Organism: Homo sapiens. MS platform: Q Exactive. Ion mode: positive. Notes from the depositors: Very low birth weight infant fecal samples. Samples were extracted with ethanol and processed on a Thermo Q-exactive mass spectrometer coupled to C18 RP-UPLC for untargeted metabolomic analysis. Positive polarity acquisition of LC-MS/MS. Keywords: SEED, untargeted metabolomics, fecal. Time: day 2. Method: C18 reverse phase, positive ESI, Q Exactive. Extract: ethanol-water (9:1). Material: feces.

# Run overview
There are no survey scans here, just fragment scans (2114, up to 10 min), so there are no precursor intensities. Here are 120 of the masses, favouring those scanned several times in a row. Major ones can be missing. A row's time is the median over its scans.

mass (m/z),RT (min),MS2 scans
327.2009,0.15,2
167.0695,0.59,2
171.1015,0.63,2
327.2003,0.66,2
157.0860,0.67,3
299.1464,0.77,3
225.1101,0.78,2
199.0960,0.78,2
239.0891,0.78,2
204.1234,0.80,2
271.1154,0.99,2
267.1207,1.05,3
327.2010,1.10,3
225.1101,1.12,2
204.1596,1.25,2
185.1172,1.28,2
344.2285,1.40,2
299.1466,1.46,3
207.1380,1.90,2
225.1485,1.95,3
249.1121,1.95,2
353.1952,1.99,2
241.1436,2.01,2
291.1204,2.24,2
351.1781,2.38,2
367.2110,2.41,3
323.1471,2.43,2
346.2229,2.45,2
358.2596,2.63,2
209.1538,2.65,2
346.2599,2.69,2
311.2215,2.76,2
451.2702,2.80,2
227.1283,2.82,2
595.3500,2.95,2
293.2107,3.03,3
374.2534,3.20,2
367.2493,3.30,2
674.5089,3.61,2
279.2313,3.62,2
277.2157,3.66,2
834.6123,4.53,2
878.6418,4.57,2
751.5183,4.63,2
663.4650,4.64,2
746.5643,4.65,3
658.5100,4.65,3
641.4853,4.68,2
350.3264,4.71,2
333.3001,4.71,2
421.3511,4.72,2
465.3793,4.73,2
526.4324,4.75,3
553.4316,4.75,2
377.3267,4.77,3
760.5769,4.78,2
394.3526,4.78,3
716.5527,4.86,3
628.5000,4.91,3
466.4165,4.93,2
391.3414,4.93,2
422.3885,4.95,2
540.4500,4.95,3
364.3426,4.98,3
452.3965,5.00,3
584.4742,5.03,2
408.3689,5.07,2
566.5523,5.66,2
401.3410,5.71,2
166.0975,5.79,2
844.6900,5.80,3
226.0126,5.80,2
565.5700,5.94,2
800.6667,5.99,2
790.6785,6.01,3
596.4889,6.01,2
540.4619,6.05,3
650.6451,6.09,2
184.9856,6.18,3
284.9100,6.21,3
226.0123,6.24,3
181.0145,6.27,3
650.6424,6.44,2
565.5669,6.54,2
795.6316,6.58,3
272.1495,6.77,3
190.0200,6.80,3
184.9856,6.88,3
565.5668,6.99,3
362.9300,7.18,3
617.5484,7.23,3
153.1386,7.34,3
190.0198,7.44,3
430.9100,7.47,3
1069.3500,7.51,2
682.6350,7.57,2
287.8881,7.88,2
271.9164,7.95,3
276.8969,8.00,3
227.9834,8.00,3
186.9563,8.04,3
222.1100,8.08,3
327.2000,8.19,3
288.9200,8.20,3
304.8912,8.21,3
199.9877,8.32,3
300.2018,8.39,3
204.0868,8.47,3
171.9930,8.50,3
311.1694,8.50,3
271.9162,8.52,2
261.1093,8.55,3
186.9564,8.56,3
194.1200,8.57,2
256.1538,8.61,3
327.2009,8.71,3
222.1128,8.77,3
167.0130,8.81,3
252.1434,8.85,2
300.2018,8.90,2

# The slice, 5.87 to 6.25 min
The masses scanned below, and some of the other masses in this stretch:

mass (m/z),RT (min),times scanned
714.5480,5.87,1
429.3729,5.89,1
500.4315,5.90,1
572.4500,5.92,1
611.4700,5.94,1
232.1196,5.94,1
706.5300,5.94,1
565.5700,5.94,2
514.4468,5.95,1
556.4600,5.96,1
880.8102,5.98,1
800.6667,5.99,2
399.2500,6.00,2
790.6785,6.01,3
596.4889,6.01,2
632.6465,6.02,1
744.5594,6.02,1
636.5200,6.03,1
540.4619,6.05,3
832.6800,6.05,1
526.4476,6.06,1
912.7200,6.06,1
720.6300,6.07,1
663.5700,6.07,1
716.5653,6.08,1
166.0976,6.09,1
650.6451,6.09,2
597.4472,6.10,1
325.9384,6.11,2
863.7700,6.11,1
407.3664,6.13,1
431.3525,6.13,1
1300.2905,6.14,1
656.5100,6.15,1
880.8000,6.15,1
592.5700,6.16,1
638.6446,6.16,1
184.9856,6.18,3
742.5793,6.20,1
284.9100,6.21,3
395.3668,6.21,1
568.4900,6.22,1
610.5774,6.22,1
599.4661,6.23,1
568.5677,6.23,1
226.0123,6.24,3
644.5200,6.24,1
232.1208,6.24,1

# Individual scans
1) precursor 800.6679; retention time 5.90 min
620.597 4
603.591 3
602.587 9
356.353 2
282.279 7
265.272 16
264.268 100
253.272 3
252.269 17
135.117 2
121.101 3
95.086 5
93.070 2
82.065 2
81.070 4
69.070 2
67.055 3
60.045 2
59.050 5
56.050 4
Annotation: Best ion formula, uncertain: C46H90NO9+. Estimated probability 0.81.
Annotated peaks: 59.050 C3H7O+; 95.086 C7H11+; 252.269 C17H34N+; 264.268 C18H34N+; 282.279 C18H36NO+; 602.587 C40H76NO2+; 620.597 C40H78NO3+

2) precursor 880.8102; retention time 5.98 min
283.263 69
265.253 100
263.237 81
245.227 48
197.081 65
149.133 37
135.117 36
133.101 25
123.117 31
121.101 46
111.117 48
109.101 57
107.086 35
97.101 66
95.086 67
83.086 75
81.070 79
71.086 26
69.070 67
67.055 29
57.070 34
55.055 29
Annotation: Small ions: 149.133 C11H17+, 135.117 C10H15+, 133.101 C10H13+, 123.117 C9H15+, 121.101 C9H13+, 111.117 C8H15+, 109.101 C8H13+, 107.086 C8H11+, 97.101 C7H13+, 95.086 C7H11+, 83.086 C6H11+, 81.070 C6H9+, 71.086 C5H11+, 69.070 C5H9+, 67.055 C5H7+, 57.070 C4H9+, 55.055 C4H7+.

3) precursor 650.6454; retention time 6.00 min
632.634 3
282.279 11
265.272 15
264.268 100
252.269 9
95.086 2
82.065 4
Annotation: Fragments are those of a ceramide. Mass fits Cer 18:1;O2/24:0, C42H83NO3, as [M+H]+.
Annotated peaks: 82.065 C5H8N+; 252.269 C17H34N+; 264.268 C18H34N+; 282.279 C18H36NO+

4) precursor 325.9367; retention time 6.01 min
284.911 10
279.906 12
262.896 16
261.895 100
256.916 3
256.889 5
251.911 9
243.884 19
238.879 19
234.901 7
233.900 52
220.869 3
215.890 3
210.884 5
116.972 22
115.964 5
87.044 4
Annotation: Likely inorganic or metal-containing ion. Estimated probability 0.80.

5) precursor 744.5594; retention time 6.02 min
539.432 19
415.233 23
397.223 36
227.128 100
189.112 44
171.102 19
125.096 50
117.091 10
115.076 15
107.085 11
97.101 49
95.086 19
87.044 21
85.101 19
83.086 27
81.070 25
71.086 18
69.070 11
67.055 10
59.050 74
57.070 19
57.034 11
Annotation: Best ion formula, uncertain: C41H78NO10+.
Annotated peaks: 57.034 C3H5O+; 57.070 C4H9+; 59.050 C3H7O+; 67.055 C5H7+; 69.070 C5H9+; 71.086 C5H11+; 81.070 C6H9+; 83.086 C6H11+; 85.101 C6H13+; 87.044 C4H7O2+; 95.086 C7H11+; 97.101 C7H13+; 107.085 C8H11+; 115.076 C6H11O2+; 117.091 C6H13O2+; 125.096 C8H13O+; 171.102 C9H15O3+; 189.112 C9H17O4+; 227.128 C12H19O4+; 397.223 C21H33O7+; 415.233 C21H35O8+; 539.432 C32H59O6+

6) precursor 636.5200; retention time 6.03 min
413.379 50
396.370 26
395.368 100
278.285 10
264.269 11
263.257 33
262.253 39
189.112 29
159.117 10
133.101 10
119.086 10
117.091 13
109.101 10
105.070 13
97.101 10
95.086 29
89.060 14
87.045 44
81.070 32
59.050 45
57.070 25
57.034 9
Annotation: Best ion formula, uncertain: C38H70NO6+. Estimated probability 0.81.
Annotated peaks: 57.034 C3H5O+; 57.070 C4H9+; 59.050 C3H7O+; 81.070 C6H9+; 87.045 C4H7O2+; 95.086 C7H11+; 97.101 C7H13+; 105.070 C8H9+; 109.101 C8H13+; 117.091 C6H13O2+; 119.086 C9H11+; 133.101 C10H13+; 159.117 C12H15+; 189.112 C9H17O4+; 262.253 C18H32N+; 264.269 C18H34N+; 278.285 C19H36N+; 413.379 C29H49O+

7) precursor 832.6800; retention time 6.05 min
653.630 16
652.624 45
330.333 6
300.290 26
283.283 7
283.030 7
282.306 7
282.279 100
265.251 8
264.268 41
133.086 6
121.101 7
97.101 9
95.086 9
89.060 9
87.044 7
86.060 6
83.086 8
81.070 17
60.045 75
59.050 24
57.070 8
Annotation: Small ions: 121.101 C9H13+, 97.101 C7H13+, 95.086 C7H11+, 89.060 C4H9O2+, 87.044 C4H7O2+, 86.060 C4H8NO+, 83.086 C6H11+, 81.070 C6H9+, 60.045 C2H6NO+, 59.050 C3H7O+, 57.070 C4H9+.

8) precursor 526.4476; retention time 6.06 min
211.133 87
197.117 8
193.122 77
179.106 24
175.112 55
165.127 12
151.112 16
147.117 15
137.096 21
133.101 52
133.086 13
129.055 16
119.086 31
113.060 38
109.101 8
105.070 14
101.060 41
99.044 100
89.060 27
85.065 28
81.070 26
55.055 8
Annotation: Small ions: 147.117 C11H15+, 133.101 C10H13+, 119.086 C9H11+, 109.101 C8H13+, 105.070 C8H9+, 89.060 C4H9O2+, 81.070 C6H9+, 55.055 C4H7+.

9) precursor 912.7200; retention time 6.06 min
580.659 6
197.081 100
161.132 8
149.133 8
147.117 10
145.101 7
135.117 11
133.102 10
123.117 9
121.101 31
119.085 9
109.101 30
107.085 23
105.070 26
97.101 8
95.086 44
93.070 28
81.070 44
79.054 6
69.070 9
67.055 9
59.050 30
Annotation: Small ions: 161.132 C12H17+, 149.133 C11H17+, 147.117 C11H15+, 145.101 C11H13+, 135.117 C10H15+, 133.102 C10H13+, 123.117 C9H15+, 121.101 C9H13+, 119.085 C9H11+, 109.101 C8H13+, 107.085 C8H11+, 105.070 C8H9+, 97.101 C7H13+, 95.086 C7H11+, 93.070 C7H9+, 81.070 C6H9+, 79.054 C6H7+, 69.070 C5H9+, 67.055 C5H7+, 59.050 C3H7O+.

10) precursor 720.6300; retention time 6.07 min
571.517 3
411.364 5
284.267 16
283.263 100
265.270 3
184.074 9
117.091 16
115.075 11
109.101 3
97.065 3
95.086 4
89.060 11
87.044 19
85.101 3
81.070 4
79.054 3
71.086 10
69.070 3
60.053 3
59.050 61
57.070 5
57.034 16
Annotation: Best ion formula, uncertain: C41H86NO8+. This scan alone may not settle the call. Estimated probability 0.62.
Chance of each structure for C41H82O8 [M+NH4]+: CCCCCCCCCCCCCCCC(=O)OCCOCCOCCOCCOCCOCCOCCCCCCCCCCCCC: 0.28; other: 0.72
Annotated peaks: 57.034 C3H5O+; 57.070 C4H9+; 59.050 C3H7O+; 71.086 C5H11+; 87.044 C4H7O2+; 115.075 C6H11O2+; 117.091 C6H13O2+; 283.263 C18H35O2+

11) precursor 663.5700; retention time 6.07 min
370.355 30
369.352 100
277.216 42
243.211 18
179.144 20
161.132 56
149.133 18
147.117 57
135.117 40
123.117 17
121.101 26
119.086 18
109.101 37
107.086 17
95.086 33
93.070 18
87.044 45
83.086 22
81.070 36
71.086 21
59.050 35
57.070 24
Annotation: [M+H]+ of C45H74O3; a weak lead is CCCc1oc(CCCCCCCCC(=O)OC2CCC3(C)C(=CCC4C3CCC3(C)C(C(C)CCCC(C)C)CCC43)C2)c(C)c1C or something close to it. Estimated probability 0.51. Likely class: Steroids and steroid derivatives.
Annotated peaks: 57.070 C4H9+; 59.050 C3H7O+; 71.086 C5H11+; 81.070 C6H9+; 83.086 C6H11+; 87.044 C4H7O2+; 93.070 C7H9+; 95.086 C7H11+; 107.086 C8H11+; 109.101 C8H13+; 119.086 C9H11+; 121.101 C9H13+; 123.117 C9H15+; 135.117 C10H15+; 147.117 C11H15+; 149.133 C11H17+; 161.132 C12H17+; 179.144 C12H19O+; 243.211 C18H27+; 277.216 C18H29O2+; 369.352 C27H45+

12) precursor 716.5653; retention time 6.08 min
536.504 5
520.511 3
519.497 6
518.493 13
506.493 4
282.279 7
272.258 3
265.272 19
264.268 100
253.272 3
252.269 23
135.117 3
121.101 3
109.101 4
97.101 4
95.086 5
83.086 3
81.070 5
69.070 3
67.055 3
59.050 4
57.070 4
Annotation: Likely the lipid HexCer 34:1;O3 (C40H77NO9, [M+H]+). Estimated probability 0.73.
Annotated peaks: 59.050 C3H7O+; 81.070 C6H9+; 95.086 C7H11+; 97.101 C7H13+; 109.101 C8H13+; 252.269 C17H34N+; 264.268 C18H34N+; 282.279 C18H36NO+; 518.493 C34H64NO2+; 536.504 C34H66NO3+

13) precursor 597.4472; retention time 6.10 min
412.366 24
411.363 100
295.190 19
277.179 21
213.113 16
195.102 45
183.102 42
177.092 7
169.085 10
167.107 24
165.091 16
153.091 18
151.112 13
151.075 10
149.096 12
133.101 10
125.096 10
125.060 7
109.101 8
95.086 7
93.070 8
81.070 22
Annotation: Small ions: 133.101 C10H13+, 109.101 C8H13+, 95.086 C7H11+, 93.070 C7H9+, 81.070 C6H9+.

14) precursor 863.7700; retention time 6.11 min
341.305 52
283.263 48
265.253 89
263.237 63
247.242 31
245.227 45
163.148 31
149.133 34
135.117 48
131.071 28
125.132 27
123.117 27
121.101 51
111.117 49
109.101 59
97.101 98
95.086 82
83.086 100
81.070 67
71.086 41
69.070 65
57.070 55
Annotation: Small ions: 163.148 C12H19+, 149.133 C11H17+, 135.117 C10H15+, 125.132 C9H17+, 123.117 C9H15+, 121.101 C9H13+, 111.117 C8H15+, 109.101 C8H13+, 97.101 C7H13+, 95.086 C7H11+, 83.086 C6H11+, 81.070 C6H9+, 71.086 C5H11+, 69.070 C5H9+, 57.070 C4H9+.

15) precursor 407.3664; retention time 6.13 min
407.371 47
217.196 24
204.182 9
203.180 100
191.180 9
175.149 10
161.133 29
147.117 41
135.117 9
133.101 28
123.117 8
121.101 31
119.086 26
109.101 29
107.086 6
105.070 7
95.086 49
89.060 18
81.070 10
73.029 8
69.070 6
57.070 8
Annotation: Candidate ion formulas, none certain: C30H47+, score 0.53. Assuming C30H47+: peaks explained: 217.196 C16H25+, 203.180 C15H23+, 191.180 C14H23+, 175.149 C13H19+, 161.133 C12H17+, 147.117 C11H15+, 135.117 C10H15+, 133.101 C10H13+, 123.117 C9H15+, 121.101 C9H13+, 119.086 C9H11+, 109.101 C8H13+, 107.086 C8H11+, 105.070 C8H9+, 95.086 C7H11+, 81.070 C6H9+, 69.070 C5H9+, 57.070 C4H9+.

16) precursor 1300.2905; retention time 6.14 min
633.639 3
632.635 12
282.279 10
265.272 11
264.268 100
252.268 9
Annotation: Appears at about the same time as scan 3, and the two masses fit one molecule, C42H83NO3, as [M+H]+ there and [2M+H]+ here. That would make the ion C84H167N2O6+.
Annotated peaks: 252.268 C17H34N+; 264.268 C18H34N+; 282.279 C18H36NO+

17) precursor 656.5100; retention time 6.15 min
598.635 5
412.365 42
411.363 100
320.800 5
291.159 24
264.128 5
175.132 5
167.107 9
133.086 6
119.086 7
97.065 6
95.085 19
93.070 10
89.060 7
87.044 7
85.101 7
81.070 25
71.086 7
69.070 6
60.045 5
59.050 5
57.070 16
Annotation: Best ion formula, uncertain: C37H70NO8+. This scan alone may not settle the call.

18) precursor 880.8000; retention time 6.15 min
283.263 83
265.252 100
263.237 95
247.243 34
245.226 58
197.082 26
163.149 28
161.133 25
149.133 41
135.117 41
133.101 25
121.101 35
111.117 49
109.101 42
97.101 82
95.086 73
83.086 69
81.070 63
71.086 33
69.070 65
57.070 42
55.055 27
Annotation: Best ion formula, uncertain: C54H106NO7+. This ion alone may not settle the call. Estimated probability 0.71.
Annotated peaks: 55.055 C4H7+; 57.070 C4H9+; 69.070 C5H9+; 71.086 C5H11+; 81.070 C6H9+; 83.086 C6H11+; 95.086 C7H11+; 97.101 C7H13+; 109.101 C8H13+; 111.117 C8H15+; 121.101 C9H13+; 133.101 C10H13+; 135.117 C10H15+; 149.133 C11H17+; 161.133 C12H17+; 163.149 C12H19+; 197.082 C10H13O4+; 245.226 C18H29+; 247.243 C18H31+; 263.237 C18H31O+; 265.252 C18H33O+; 283.263 C18H35O2+

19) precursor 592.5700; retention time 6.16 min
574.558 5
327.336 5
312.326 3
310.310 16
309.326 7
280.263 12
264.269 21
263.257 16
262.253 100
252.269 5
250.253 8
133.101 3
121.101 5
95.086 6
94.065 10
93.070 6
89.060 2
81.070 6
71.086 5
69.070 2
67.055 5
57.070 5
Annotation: Tentatively the lipid Cer 38:2;O2 (C38H73NO3, [M+H]+). Estimated probability 0.66.
Annotated peaks: 57.070 C4H9+; 67.055 C5H7+; 71.086 C5H11+; 81.070 C6H9+; 93.070 C7H9+; 94.065 C6H8N+; 95.086 C7H11+; 121.101 C9H13+; 250.253 C17H32N+; 252.269 C17H34N+; 262.253 C18H32N+; 264.269 C18H34N+; 280.263 C18H34NO+; 310.310 C20H40NO+; 574.558 C38H72NO2+

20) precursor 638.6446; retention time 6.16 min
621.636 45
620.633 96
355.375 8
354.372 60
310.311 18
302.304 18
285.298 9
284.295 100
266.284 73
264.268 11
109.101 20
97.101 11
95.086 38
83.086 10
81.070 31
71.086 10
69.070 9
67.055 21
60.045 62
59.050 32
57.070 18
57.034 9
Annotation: Likely formula C41H83NO3 ([M+H]+, ion C41H84NO3+). Estimated probability 0.99. Likely class: Sphingolipids.
Annotated peaks: 57.034 C3H5O+; 57.070 C4H9+; 59.050 C3H7O+; 60.045 C2H6NO+; 67.055 C5H7+; 69.070 C5H9+; 71.086 C5H11+; 81.070 C6H9+; 83.086 C6H11+; 95.086 C7H11+; 97.101 C7H13+; 109.101 C8H13+; 264.268 C18H34N+; 266.284 C18H36N+; 284.295 C18H38NO+; 302.304 C18H40NO2+; 310.311 C20H40NO+; 354.372 C23H48NO+; 620.633 C41H82NO2+

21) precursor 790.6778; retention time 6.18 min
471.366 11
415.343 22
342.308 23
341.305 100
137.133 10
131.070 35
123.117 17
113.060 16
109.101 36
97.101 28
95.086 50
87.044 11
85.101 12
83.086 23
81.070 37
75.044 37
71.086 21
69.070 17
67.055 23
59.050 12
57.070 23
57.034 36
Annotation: Likely formula C45H88O9 ([M+NH4]+, ion C45H92NO9+). Estimated probability 0.89.
Annotated peaks: 57.034 C3H5O+; 57.070 C4H9+; 59.050 C3H7O+; 67.055 C5H7+; 69.070 C5H9+; 71.086 C5H11+; 75.044 C3H7O2+; 81.070 C6H9+; 83.086 C6H11+; 85.101 C6H13+; 87.044 C4H7O2+; 95.086 C7H11+; 97.101 C7H13+; 109.101 C8H13+; 113.060 C6H9O2+; 123.117 C9H15+; 131.070 C6H11O3+; 137.133 C10H17+; 341.305 C21H41O3+; 415.343 C24H47O5+

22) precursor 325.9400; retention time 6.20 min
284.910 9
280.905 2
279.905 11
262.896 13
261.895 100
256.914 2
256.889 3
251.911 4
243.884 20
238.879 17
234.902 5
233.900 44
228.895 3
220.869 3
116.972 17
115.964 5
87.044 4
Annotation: Likely inorganic or metal-containing ion. Estimated probability 0.80.

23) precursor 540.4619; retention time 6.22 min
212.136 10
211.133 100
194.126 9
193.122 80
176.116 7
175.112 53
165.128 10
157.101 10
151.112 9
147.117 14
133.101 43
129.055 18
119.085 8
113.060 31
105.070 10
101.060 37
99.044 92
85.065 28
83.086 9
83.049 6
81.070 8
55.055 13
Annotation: Best ion formula, uncertain: C32H62NO5+. Estimated probability 0.58.
Annotated peaks: 55.055 C4H7+; 81.070 C6H9+; 83.049 C5H7O+; 83.086 C6H11+; 85.065 C5H9O+; 99.044 C5H7O2+; 101.060 C5H9O2+; 105.070 C8H9+; 113.060 C6H9O2+; 119.085 C9H11+; 129.055 C6H9O3+; 133.101 C10H13+; 147.117 C11H15+; 151.112 C10H15O+; 157.101 C12H13+; 165.128 C11H17O+; 175.112 C12H15O+; 193.122 C12H17O2+; 211.133 C12H19O3+

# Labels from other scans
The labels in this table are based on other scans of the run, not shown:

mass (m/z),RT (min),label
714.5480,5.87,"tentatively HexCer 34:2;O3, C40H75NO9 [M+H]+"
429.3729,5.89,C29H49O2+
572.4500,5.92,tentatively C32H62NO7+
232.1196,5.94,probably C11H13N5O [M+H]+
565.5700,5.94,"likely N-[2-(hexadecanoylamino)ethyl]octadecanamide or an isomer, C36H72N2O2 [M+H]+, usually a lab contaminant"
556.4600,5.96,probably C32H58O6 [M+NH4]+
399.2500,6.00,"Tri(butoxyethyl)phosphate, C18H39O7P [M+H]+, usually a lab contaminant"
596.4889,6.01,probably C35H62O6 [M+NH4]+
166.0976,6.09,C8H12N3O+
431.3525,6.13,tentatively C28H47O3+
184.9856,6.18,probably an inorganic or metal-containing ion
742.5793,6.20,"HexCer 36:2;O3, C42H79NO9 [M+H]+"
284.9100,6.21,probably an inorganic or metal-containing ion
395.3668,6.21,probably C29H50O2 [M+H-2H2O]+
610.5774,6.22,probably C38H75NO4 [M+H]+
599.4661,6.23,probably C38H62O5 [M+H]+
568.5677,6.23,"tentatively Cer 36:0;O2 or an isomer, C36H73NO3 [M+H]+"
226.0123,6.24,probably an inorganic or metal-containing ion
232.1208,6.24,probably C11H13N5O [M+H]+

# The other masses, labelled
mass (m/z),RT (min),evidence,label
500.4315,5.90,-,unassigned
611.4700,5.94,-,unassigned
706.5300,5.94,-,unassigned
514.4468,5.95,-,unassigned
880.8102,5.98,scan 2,unassigned
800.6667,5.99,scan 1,tentatively C46H90NO9+
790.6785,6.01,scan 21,probably C45H88O9 [M+NH4]+
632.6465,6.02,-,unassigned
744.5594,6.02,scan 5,tentatively C41H78NO10+
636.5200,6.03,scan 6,tentatively C38H70NO6+
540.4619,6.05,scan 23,tentatively C32H62NO5+
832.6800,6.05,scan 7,unassigned
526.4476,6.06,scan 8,unassigned
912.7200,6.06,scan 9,unassigned
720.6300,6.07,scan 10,tentatively C41H86NO8+
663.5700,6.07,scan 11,"tentatively CCCc1oc(CCCCCCCCC(=O)OC2CCC3(C)C(=CCC4C3CCC3(C)C(C(C)CCCC(C)C)CCC43)C2)c(C)c1C or an isomer, C45H74O3 [M+H]+"
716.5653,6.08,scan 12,"likely HexCer 34:1;O3, C40H77NO9 [M+H]+"
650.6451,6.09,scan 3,"Cer 18:1;O2/24:0, C42H83NO3 [M+H]+"
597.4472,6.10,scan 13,unassigned
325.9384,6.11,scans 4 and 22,probably an inorganic or metal-containing ion
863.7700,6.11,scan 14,unassigned
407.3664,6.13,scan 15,unassigned
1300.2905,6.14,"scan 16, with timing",probably [2M+H]+ of the molecule that gives 650.6451 (Cer 18:1;O2/24:0)
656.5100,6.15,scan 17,tentatively C37H70NO8+
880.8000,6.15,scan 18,tentatively C54H106NO7+
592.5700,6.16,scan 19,"tentatively Cer 38:2;O2, C38H73NO3 [M+H]+"
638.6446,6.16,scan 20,probably C41H83NO3 [M+H]+
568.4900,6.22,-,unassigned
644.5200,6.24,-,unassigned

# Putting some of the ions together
- At 6.09 min, 2 masses probably come from one molecule, Cer 18:1;O2/24:0 (C42H83NO3): 650.6451 [M+H]+ and 1300.2905 [2M+H]+.